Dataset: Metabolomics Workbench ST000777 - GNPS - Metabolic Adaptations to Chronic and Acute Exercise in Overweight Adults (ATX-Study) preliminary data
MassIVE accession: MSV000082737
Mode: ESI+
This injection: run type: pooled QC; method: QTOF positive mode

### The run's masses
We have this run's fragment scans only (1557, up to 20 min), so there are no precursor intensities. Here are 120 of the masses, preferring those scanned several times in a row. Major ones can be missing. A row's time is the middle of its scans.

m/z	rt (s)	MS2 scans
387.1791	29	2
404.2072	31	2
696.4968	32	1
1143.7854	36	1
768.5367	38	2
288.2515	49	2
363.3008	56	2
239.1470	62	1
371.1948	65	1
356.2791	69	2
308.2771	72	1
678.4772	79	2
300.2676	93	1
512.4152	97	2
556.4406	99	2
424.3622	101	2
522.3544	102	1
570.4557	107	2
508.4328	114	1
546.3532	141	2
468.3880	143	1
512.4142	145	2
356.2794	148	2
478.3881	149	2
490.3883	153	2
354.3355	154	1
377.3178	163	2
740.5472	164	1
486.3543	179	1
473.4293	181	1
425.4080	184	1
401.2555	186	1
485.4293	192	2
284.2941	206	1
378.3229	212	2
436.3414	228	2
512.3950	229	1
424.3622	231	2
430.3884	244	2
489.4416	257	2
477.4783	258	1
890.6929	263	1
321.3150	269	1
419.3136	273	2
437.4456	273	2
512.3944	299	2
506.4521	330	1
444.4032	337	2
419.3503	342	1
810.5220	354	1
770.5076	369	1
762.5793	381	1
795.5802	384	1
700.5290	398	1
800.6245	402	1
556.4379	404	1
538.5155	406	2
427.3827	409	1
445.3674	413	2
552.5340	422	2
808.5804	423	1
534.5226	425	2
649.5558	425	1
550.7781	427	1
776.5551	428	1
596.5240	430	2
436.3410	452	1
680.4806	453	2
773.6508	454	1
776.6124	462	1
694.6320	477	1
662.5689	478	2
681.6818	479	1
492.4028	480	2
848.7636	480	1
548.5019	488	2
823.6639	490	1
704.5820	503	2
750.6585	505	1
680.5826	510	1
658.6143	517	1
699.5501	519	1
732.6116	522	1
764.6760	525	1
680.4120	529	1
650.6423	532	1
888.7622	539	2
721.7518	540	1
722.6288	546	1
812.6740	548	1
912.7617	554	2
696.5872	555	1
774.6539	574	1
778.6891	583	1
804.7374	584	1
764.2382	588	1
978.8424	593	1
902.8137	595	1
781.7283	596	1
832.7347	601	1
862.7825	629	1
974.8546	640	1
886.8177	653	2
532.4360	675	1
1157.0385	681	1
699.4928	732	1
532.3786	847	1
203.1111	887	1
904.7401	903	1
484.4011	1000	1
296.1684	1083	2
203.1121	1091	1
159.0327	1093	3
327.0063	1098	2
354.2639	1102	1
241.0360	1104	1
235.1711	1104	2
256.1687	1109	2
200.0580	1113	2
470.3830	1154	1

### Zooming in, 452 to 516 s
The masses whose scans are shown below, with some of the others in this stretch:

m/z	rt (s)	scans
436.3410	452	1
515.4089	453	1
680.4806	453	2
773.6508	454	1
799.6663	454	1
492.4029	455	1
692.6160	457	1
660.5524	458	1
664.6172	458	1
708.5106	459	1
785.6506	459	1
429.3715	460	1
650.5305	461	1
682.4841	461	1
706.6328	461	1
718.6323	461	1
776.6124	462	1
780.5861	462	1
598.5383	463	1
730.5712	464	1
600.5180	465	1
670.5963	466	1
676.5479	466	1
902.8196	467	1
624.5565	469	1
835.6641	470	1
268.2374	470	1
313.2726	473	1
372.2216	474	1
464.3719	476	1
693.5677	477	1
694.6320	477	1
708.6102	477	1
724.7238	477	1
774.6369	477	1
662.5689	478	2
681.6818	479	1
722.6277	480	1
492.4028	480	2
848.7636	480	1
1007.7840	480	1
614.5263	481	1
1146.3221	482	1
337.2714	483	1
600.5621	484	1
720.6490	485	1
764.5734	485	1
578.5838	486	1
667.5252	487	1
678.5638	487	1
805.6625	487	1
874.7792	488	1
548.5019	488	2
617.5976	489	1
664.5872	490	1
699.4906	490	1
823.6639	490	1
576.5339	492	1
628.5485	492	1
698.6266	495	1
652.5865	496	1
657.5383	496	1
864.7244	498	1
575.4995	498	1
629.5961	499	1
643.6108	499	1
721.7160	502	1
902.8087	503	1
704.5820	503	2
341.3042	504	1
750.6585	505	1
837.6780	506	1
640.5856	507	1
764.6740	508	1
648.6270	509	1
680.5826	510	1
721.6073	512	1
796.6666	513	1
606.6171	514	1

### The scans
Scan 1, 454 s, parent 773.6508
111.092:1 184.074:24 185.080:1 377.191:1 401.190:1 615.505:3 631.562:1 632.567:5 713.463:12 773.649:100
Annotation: Level 3: SM 39:1;O2 | C44H89N2O6P | [M+H]+.
Peak assignments:
- 773.649: C44H90N2O6P+ (precursor)
- 184.074: C5H15NO4P+
- 111.092: C6H11N2+

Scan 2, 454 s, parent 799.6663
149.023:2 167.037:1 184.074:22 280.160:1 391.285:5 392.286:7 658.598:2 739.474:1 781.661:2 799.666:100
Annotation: sphingomyelin; SM 41:2;O2; C46H91N2O6P; [M+H]+.
Peak assignments:
- 799.666: C46H92N2O6P+ (precursor)
- 781.661: C46H90N2O5P+ loss of H2O
- 184.074: C5H15NO4P+
- 149.023: C8H5O3+

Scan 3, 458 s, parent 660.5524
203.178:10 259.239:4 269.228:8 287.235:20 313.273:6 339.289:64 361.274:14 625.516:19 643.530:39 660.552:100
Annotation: Formula only (level 4): C39H75NO5, [M+Na]+.
Peak assignments:
- 660.552: C39H75NNaO5+ (precursor)
- 643.530: C39H72NaO5+ loss of NH3
- 361.274: C23H37O3+
- 313.273: C19H37O3+
- 287.235: C18H32NaO+
- 269.228: C20H29+

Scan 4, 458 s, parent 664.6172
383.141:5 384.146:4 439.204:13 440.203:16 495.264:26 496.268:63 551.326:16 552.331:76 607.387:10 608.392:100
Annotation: Tentative composition C42H82NO4+.

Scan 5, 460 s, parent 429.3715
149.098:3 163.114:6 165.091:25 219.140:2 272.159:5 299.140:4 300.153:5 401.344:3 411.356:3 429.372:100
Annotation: Ion formula C29H49O2+; adduct and structure open.
Peak assignments:
- 429.372: C29H49O2+ (precursor)
- 401.344: C27H45O2+ loss of C2H4
- 165.091: C10H13O2+

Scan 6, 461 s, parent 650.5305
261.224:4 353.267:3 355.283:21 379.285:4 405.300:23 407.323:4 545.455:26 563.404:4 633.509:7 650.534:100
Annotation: Likely formula C39H68O6 ([M+NH4]+, ion C39H72NO6+).
Peak assignments:
- 650.534: C39H72NO6+ (precursor)
- 633.509: C39H69O6+ loss of NH3
- 545.455: C35H61O4+
- 405.300: C25H41O4+
- 379.285: C23H39O4+
- 355.283: C21H39O4+
- 353.267: C21H37O4+

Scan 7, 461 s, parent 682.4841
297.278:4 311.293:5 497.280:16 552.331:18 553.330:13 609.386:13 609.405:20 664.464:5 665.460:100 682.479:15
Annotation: Tentative composition C42H67NO4P+. The selected precursor is its M+2 isotope peak.

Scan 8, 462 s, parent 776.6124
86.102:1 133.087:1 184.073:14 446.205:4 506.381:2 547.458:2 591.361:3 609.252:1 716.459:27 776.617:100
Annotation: [M+H]+ of PC 35:0, C43H86NO8P (rule-based lipid annotation).
Peak assignments:
- 776.617: C43H87NO8P+ (precursor)
- 184.073: C5H15NO4P+

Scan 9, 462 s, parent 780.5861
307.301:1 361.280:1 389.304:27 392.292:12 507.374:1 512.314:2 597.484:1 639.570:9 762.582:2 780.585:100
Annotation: C45H82NO7P, [M+H]+: PE O-40:5 or an isomer (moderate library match).
Peak assignments:
- 780.585: C45H83NO7P+ (precursor)
- 392.292: C20H43NO4P+
- 389.304: C25H41O3+

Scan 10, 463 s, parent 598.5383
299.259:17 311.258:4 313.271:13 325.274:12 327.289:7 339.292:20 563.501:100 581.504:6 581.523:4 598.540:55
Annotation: Likely formula C36H68O5 ([M+NH4]+, ion C36H72NO5+). Class: Glycerolipids.
Peak assignments:
- 598.540: C36H72NO5+ (precursor)
- 563.501: C36H67O4+ loss of H2O + NH3
- 327.289: C20H39O3+
- 325.274: C20H37O3+
- 311.258: C19H35O3+
- 299.259: C18H35O3+

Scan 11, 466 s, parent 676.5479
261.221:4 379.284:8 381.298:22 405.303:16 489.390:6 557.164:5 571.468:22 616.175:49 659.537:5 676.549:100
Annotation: Ion formula C41H74NO6+; adduct and structure open. This scan alone may not settle the call.

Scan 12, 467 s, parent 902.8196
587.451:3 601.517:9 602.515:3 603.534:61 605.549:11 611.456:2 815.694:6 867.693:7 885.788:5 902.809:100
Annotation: [M+NH4]+ of C57H104O6. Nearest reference: TG 54:3; the fit is partial.
Peak assignments:
- 902.809: C57H108NO6+ (precursor)
- 885.788: C57H105O6+ loss of NH3
- 605.549: C39H73O4+
- 603.534: C39H71O4+
- 601.517: C39H69O4+

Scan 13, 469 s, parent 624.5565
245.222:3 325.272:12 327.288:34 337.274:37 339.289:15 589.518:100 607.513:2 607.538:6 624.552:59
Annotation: diacylglycerol; DG 35:2; C38H70O5; [M+NH4]+.
Peak assignments:
- 624.552: C38H74NO5+ (precursor)
- 589.518: C38H69O4+ loss of H2O + NH3
- 339.289: C21H39O3+
- 337.274: C21H37O3+
- 327.288: C20H39O3+

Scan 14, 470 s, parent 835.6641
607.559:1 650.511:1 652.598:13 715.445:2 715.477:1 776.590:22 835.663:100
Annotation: [M+Na]+ of SM 42:2;O2, C47H93N2O6P.
Peak assignments:
- 835.663: C47H93N2NaO6P+ (precursor)
- 776.590: C44H84NNaO6P+ loss of C3H9N

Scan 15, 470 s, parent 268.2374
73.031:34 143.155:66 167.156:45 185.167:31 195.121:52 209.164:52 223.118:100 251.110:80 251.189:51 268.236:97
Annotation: Neutral losses: C3H9N to 209.164. Fragments with one fitting formula: 143.155 C8H19N2+. No confident formula. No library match.

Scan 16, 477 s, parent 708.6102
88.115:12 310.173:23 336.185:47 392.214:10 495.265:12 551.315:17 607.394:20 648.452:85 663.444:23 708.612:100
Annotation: No confident formula. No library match.

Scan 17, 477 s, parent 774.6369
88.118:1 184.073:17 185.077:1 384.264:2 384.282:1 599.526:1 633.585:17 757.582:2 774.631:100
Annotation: ether phosphatidylcholine; PC O-36:1; C44H88NO7P; [M+H]+.
Peak assignments:
- 774.631: C44H89NO7P+ (precursor)
- 633.585: C41H77O4+
- 184.073: C5H15NO4P+

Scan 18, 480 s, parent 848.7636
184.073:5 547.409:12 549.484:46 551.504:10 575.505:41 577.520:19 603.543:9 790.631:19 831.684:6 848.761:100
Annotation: Formula only (level 4): ion C53H102NO6+; adduct uncertain.
Peak assignments:
- 848.761: C53H102NO6+ (precursor)
- 577.520: C37H69O4+
- 575.505: C37H67O4+
- 551.504: C35H67O4+

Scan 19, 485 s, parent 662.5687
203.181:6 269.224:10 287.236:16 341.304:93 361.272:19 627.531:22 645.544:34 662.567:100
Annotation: The fragments point to diacylglycerol: DG 18:0_20:4, C41H72O5, [M+NH4]+.
Peak assignments:
- 662.567: C41H76NO5+ (precursor)
- 645.544: C41H73O5+ loss of NH3
- 341.304: C21H41O3+
- 287.236: C20H31O+

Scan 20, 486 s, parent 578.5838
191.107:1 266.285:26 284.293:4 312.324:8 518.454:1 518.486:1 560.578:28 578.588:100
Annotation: Ion formula C38H76NO2+; adduct and structure open.
Peak assignments:
- 578.588: C38H76NO2+ (precursor)
- 560.578: C38H74NO+ loss of H2O
- 266.285: C18H36N+

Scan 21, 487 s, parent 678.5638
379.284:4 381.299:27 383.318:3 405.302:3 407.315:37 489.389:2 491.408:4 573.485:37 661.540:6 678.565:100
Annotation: Likely formula C41H72O6 ([M+NH4]+, ion C41H76NO6+).
Peak assignments:
- 678.565: C41H76NO6+ (precursor)
- 661.540: C41H73O6+ loss of NH3
- 573.485: C37H65O4+
- 491.408: C31H55O4+
- 407.315: C25H43O4+
- 405.302: C25H41O4+
- 383.318: C23H43O4+
- 381.299: C23H41O4+
- 379.284: C23H39O4+

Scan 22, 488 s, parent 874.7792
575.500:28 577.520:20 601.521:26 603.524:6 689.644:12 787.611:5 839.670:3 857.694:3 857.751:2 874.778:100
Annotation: Formula only (level 4): ion C55H104NO6+; adduct uncertain.
Peak assignments:
- 874.778: C55H104NO6+ (precursor)
- 689.644: C45H85O4+
- 601.521: C39H69O4+
- 577.520: C37H69O4+

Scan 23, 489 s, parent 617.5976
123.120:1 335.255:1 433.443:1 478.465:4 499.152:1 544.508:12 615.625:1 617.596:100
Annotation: Formula candidates: C40H77N2O2+ 0.43. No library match.

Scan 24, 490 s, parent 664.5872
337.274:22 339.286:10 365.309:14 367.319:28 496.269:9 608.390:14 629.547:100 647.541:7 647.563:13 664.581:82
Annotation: The fragments point to diacylglycerol: DG 18:2_20:1, C41H74O5, [M+NH4]+.
Peak assignments:
- 664.581: C41H78NO5+ (precursor)
- 647.563: C41H75O5+ loss of NH3
- 367.319: C23H43O3+
- 365.309: C26H39N+•
- 337.274: C21H37O3+

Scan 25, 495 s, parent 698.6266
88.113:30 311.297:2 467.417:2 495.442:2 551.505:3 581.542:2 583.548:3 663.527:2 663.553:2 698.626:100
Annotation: Ion formula C42H84NO6+; adduct and structure open.
Peak assignments:
- 698.626: C42H84NO6+ (precursor)
- 583.548: C40H71O2+
- 551.505: C35H67O4+
- 495.442: C31H59O4+

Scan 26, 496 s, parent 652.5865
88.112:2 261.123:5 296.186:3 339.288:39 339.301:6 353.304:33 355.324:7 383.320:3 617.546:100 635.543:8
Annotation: Level 3: DG 18:1_19:1 | C40H74O5 | [M+NH4]+. Chain lengths come from the fragments; sn-positions and double-bond positions are open.
Peak assignments:
- 353.304: C22H41O3+

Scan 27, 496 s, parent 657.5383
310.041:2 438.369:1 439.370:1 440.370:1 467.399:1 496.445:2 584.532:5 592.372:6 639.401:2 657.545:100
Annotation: Tentative composition C40H74NaO5+. Another ion of the same compound would help confirm this.

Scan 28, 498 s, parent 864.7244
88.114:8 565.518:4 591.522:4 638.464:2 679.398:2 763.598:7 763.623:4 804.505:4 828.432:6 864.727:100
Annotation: No confident formula. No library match.

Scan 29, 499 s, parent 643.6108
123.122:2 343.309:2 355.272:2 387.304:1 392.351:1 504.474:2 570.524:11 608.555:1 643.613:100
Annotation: Formula candidates: C42H79N2O2+ 0.63. Assuming C42H79N2O2+: fragments: 570.524 C38H68NO2+, 392.351 C25H46NO2+, 343.309 C23H39N2+. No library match.

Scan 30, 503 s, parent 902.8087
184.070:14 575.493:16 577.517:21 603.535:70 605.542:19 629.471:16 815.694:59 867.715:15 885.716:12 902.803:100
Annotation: Level 4: C57H108NO6+.
Peak assignments:
- 603.535: C39H71O4+
- 577.517: C37H69O4+
- 575.493: C36H65NO4+•

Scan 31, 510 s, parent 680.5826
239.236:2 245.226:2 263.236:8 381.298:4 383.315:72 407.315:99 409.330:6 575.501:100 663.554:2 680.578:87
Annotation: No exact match. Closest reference: TG 44:2 ([M+NH4]+ 764.6763), shifted by -84.0939 (-C6H12). So [M+NH4]+ of C41H74O6. The scaffold is a hypothesis.
Peak assignments:
- 680.578: C41H78NO6+ (precursor)
- 663.554: C41H75O6+ loss of NH3
- 575.501: C37H67O4+
- 409.330: C25H45O4+
- 407.315: C25H43O4+
- 383.315: C23H43O4+
- 263.236: C18H31O+
- 245.226: C18H29+
- 239.236: C16H31O+

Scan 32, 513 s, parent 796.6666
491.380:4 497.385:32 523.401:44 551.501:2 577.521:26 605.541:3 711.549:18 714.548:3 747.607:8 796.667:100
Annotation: Likely formula C47H86O8 ([M+NH4]+, ion C47H90NO8+).
Chance of each structure for C47H86O8 [M+NH4]+:
- CCCCCCCCC=CCCCCCCCC(=O)OCC(COC(=O)CCCCCCCCCCCCCCC)OC(=O)CCCCCCCC(=O)OC (in silico): 10%
- CCCCCCCCC=CCCCCCCCC(=O)OC(COC(=O)CCCCCCCCCCCCCCC)COC(=O)CCCCCCCC(=O)OC (in silico): 8%
- not listed: 82%
Peak assignments:
- 796.667: C47H90NO8+ (precursor)
- 577.521: C37H69O4+
- 551.501: C35H67O4+
- 523.401: C31H55O6+
- 497.385: C29H53O6+

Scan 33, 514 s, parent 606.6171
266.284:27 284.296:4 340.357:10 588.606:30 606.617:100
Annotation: Ion formula C40H80NO2+; adduct and structure open. Class: Sphingolipids.
Chance of each structure for C40H79NO2 [M+H]+:
- N-[(E,2S,3R)-3-hydroxyoctadec-4-en-2-yl]docosanamide, CCCCCCCCCCCCCC=CC(O)C(C)NC(=O)CCCCCCCCCCCCCCCCCCCCC: 43%
- CCCCCCCCCCCCCC=CC(O)CCNC(=O)CCCCCCCCCCCCCCCCCCCCC (in silico): 3%
- CCCCCCCCCCCCCC=CCC(CO)NC(=O)CCCCCCCCCCCCCCCCCCCCC (in silico): 3%
- not listed: 51%
Peak assignments:
- 606.617: C40H80NO2+ (precursor)
- 588.606: C40H78NO+ loss of H2O
- 340.357: C22H46NO+
- 284.296: C18H38NO+
- 266.284: C18H36N+

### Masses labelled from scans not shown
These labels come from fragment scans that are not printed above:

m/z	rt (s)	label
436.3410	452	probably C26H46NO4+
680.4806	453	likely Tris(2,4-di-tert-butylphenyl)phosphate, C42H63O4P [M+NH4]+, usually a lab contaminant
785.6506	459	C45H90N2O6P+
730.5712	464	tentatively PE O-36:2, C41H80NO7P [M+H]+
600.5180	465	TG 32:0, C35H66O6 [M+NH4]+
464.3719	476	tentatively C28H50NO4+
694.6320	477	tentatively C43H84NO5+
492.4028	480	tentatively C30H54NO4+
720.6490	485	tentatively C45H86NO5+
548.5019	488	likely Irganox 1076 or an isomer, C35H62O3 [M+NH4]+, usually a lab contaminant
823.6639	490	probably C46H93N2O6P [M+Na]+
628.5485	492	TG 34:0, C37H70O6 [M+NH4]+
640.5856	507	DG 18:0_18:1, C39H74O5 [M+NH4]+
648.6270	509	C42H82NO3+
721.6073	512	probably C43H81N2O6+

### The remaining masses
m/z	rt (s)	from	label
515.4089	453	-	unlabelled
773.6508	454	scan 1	SM 39:1;O2, C44H89N2O6P [M+H]+
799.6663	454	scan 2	SM 41:2;O2, C46H91N2O6P [M+H]+
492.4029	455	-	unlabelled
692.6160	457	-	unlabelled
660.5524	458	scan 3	probably C39H75NO5 [M+Na]+
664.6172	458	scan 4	tentatively C42H82NO4+
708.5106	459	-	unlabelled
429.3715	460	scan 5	C29H49O2+
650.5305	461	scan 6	probably C39H68O6 [M+NH4]+
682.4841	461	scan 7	perhaps an isotope peak of C42H67NO4P+
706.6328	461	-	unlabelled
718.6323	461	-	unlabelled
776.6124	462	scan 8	PC 35:0, C43H86NO8P [M+H]+
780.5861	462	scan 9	tentatively PE O-40:5 or an isomer, C45H82NO7P [M+H]+
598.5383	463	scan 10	probably C36H68O5 [M+NH4]+
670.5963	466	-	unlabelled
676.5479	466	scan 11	probably C41H74NO6+
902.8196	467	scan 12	tentatively TG 54:3 or an isomer, C57H104O6 [M+NH4]+
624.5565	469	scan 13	DG 35:2, C38H70O5 [M+NH4]+
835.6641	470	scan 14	SM 42:2;O2, C47H93N2O6P [M+Na]+
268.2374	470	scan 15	unlabelled
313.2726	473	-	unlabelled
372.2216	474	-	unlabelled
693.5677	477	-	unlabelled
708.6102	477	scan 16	unlabelled
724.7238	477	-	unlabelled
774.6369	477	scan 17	PC O-36:1, C44H88NO7P [M+H]+
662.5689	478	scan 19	DG 18:0_20:4, C41H72O5 [M+NH4]+
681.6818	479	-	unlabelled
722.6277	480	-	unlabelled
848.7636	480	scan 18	C53H102NO6+
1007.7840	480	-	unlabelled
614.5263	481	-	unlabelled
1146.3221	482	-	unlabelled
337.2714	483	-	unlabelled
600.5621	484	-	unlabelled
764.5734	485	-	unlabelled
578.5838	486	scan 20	C38H76NO2+
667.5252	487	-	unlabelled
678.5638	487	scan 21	probably C41H72O6 [M+NH4]+
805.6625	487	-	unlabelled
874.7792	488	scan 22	C55H104NO6+
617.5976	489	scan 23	unlabelled
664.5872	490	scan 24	DG 18:2_20:1, C41H74O5 [M+NH4]+
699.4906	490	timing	probably [M+K]+ of the molecule that gives 678.5638 (C41H72O6)
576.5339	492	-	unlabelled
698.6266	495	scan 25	C42H84NO6+
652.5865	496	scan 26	DG 18:1_19:1, C40H74O5 [M+NH4]+
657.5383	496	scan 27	tentatively C40H74NaO5+
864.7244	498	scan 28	unlabelled
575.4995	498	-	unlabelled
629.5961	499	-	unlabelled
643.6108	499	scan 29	unlabelled
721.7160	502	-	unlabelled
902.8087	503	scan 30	C57H108NO6+
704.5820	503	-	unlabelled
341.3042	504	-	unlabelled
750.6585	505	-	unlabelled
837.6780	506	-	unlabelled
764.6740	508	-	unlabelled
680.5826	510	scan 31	probably C41H74O6 [M+NH4]+
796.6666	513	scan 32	probably C47H86O8 [M+NH4]+
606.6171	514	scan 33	C40H80NO2+

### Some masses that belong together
- At 487 s, 2 masses probably come from one molecule, C41H72O6: 678.5638 [M+NH4]+ and 699.4906 [M+K]+.